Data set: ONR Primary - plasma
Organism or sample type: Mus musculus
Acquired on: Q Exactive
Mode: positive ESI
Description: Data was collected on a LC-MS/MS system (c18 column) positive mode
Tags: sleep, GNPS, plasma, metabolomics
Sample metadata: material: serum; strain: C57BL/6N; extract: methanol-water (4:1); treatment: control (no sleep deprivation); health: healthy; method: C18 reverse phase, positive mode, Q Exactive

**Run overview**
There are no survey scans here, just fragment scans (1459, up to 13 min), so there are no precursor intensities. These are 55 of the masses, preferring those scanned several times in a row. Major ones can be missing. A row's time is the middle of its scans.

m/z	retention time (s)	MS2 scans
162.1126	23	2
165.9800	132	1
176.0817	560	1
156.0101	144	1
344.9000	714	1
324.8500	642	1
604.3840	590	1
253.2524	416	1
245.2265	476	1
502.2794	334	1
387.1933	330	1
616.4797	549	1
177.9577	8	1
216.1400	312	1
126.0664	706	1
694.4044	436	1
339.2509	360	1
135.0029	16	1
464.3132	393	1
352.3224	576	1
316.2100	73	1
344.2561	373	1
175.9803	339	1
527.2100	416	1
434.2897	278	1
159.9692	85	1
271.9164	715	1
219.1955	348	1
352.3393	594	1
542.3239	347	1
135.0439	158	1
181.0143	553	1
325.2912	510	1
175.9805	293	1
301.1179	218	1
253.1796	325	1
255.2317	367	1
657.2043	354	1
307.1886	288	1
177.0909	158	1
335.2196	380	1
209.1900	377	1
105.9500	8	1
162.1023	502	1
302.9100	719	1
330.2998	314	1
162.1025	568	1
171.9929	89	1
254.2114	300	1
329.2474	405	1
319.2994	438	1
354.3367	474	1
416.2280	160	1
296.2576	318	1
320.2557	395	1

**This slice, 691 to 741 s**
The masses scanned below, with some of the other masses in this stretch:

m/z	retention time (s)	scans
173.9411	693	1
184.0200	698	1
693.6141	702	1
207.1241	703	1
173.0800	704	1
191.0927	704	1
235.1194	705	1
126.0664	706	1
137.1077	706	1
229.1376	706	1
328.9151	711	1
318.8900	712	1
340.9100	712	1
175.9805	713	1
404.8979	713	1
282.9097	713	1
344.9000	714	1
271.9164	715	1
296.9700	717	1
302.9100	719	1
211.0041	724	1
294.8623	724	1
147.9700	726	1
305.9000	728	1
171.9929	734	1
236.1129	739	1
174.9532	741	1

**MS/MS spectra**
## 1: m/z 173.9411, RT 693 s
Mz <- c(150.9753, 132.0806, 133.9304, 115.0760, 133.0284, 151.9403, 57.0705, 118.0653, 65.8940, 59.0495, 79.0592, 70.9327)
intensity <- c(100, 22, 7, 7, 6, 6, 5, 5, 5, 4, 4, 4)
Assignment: Formula: undetermined. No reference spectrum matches.

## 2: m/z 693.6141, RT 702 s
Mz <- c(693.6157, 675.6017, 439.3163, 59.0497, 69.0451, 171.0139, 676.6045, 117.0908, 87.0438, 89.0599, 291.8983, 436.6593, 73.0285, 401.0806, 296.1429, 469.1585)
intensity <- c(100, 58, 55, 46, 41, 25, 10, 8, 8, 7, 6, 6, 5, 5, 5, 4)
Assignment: Formula only (level 4): C42H80N2O5, [M+H]+.
Fragment ions:
- 59.0497 C3H7O+
- 69.0451 C3H5N2+
- 73.0285 C3H5O2+
- 87.0438 C4H7O2+
- 117.0908 C6H13O2+
- 439.3163 C24H43N2O5+
- 675.6017 C42H79N2O4+ (loss of H2O)
- 693.6157 precursor

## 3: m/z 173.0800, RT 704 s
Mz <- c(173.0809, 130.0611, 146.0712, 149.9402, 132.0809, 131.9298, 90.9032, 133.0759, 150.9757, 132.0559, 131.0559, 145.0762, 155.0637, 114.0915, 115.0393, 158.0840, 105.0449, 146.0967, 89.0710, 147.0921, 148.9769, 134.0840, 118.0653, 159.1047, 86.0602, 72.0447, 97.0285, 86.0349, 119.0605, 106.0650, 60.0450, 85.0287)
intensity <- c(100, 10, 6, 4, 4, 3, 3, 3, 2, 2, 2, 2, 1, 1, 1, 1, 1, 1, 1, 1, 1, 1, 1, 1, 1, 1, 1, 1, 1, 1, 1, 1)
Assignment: Fragments with one fitting formula: 119.0605 C7H7N2+, 115.0393 C5H7O3+, 106.0650 C7H8N+, 105.0449 C6H5N2+, 97.0285 C5H5O2+, 85.0287 C4H5O2+. Formula: undetermined. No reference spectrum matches.

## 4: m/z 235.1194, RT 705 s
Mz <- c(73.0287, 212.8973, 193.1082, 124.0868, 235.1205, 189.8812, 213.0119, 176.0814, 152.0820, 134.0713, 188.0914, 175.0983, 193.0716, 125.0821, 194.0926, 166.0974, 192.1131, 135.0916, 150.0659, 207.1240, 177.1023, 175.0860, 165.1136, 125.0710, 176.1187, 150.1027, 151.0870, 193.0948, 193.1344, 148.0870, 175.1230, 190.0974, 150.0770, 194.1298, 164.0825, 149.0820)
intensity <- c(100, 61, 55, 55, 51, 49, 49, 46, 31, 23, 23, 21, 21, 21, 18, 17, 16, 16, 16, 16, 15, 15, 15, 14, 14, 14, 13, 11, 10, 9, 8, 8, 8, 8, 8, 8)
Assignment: Best ion formula, uncertain: C11H15N4O2+. Another ion of the same compound would help confirm this.
Fragment ions:
- 73.0287 C3H5O2+
- 124.0868 C6H10N3+
- 125.0710 C6H9N2O+
- 125.0821 C5H9N4+
- 134.0713 C7H8N3+
- 135.0916 C8H11N2+
- 148.0870 C8H10N3+ (loss of C3H5NO2)
- 149.0820 C7H9N4+ (loss of C4H6O2)
- 150.0659 C7H8N3O+ (loss of C4H7NO)
- 150.1027 C8H12N3+ (loss of C3H3NO2)
- 151.0870 C8H11N2O+ (loss of C3H4N2O)
- 152.0820 C7H10N3O+ (loss of C4H5NO)
- 164.0825 C8H10N3O+ (loss of C3H5NO)
- 165.1136 C8H13N4+ (loss of C3H2O2)
- 166.0974 C8H12N3O+ (loss of C3H3NO)
- 175.0860 C10H11N2O+ (loss of CH4N2O)
- 175.0983 C9H11N4+ (loss of C2H4O2)
- 176.0814 C9H10N3O+ (loss of C2H5NO)
- 176.1187 C10H14N3+ (loss of CHNO2)
- 177.1023 C10H13N2O+ (loss of CH2N2O)
- 190.0974 C10H12N3O+ (loss of CH3NO)
- 192.1131 C10H14N3O+ (loss of HNCO)
- 193.0716 C8H9N4O2+ (loss of C3H6)
- 193.1082 C9H13N4O+ (loss of C2H2O)
- 194.0926 C9H12N3O2+ (loss of C2H3N)
- 207.1240 C10H15N4O+ (loss of CO)
- 235.1205 precursor

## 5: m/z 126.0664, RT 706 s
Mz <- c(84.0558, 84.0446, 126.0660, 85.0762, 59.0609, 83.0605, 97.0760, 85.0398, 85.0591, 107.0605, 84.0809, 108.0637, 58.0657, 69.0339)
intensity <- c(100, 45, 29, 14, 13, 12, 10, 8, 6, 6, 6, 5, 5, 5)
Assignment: Best ion formula, uncertain: C5H8N3O+. Possibly formed in the source.
Fragment ions:
- 58.0657 C3H8N+ (loss of C2N2O)
- 59.0609 C2H7N2+ (loss of C3HNO)
- 69.0339 C4H5O+ (loss of CH3N3)
- 83.0605 C4H7N2+ (loss of HNCO)
- 84.0446 C4H6NO+ (loss of CH2N2)
- 84.0558 C3H6N3+ (loss of C2H2O)
- 85.0398 C3H5N2O+ (loss of C2H3N)
- 126.0660 precursor

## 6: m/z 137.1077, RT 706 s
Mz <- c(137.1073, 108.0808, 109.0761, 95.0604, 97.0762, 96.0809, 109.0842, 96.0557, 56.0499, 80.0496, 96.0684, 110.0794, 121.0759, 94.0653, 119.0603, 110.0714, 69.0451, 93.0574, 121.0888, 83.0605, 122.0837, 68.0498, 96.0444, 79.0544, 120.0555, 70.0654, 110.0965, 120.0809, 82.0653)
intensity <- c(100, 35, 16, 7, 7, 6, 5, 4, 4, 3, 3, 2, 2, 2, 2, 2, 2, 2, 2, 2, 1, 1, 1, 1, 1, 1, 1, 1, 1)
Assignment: Precursor loses C2H4 to 109.0761, C3H6 to 95.0604. Candidate ion formulas, none certain: C8H13N2+, score 0.72. The first would be C8H12N2 as [M+H]+. Assuming C8H13N2+: assigned product ions: 121.0759 C7H9N2+, 109.0761 C6H9N2+, 108.0808 C7H10N+, 97.0762 C5H9N2+, 96.0809 C6H10N+, 95.0604 C5H7N2+, 94.0653 C6H8N+, 83.0605 C4H7N2+, 80.0496 C5H6N+, 69.0451 C3H5N2+, 56.0499 C3H6N+. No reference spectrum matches.

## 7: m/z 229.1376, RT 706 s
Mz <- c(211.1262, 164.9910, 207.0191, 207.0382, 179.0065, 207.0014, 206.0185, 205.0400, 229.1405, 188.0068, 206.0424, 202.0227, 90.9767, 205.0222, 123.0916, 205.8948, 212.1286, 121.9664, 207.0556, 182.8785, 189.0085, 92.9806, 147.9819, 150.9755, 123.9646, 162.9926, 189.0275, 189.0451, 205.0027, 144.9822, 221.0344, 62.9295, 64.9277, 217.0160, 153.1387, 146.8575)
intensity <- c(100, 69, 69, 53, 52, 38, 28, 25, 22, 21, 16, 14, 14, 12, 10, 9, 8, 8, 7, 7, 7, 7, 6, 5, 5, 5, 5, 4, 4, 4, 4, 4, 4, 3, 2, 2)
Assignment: Precursor loses H2O to 211.1262. Fragments with one fitting formula: 123.0916 C7H11N2+. Formula: undetermined. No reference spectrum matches.

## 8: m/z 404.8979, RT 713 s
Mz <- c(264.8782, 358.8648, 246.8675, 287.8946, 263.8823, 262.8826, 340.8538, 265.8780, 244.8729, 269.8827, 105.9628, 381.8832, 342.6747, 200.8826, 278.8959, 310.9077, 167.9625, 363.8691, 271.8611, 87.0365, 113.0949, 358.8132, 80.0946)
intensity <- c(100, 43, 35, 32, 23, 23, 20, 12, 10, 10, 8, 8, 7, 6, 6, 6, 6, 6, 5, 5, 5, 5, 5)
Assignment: Reads as inorganic or metal-containing ion.

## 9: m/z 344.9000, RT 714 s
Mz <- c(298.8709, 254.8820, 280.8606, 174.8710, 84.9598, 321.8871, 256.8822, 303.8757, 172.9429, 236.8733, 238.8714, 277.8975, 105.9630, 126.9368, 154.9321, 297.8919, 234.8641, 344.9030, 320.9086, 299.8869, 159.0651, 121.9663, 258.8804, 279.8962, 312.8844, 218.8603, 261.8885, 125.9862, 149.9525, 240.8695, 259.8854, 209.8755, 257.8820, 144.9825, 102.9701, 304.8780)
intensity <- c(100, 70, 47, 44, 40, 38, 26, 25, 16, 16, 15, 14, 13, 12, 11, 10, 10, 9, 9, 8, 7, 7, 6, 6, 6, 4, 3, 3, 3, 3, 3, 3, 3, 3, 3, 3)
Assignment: Reads as inorganic or metal-containing ion.

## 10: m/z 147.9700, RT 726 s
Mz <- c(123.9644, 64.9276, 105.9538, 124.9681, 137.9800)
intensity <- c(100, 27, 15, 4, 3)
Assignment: Reads as inorganic or metal-containing ion.

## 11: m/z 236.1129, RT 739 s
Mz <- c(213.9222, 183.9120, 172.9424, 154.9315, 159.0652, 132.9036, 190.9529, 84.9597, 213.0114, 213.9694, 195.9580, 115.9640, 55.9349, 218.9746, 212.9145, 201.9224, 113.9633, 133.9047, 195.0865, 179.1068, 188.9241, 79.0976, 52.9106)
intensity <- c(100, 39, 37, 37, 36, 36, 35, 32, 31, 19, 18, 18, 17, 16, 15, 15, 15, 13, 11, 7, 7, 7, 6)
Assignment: Reads as inorganic or metal-containing ion. This scan alone may not settle the call.

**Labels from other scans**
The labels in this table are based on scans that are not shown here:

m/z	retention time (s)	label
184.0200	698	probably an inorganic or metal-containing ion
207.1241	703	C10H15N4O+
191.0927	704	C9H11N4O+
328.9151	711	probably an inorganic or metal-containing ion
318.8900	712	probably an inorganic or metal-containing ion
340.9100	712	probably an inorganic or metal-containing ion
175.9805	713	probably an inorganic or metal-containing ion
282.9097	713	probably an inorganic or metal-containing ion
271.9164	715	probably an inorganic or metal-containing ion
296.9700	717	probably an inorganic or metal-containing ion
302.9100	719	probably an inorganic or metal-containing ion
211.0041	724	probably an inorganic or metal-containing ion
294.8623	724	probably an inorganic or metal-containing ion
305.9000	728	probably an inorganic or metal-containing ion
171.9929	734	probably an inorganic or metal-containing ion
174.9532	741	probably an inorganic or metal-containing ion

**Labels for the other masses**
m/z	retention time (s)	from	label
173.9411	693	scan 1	unknown
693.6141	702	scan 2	probably C42H80N2O5 [M+H]+
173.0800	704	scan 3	unknown
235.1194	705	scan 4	tentatively C11H15N4O2+
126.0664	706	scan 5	tentatively C5H8N3O+
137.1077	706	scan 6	unknown
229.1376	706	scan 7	unknown
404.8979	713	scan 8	probably an inorganic or metal-containing ion
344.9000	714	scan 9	probably an inorganic or metal-containing ion
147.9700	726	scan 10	probably an inorganic or metal-containing ion
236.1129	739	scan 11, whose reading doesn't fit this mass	unknown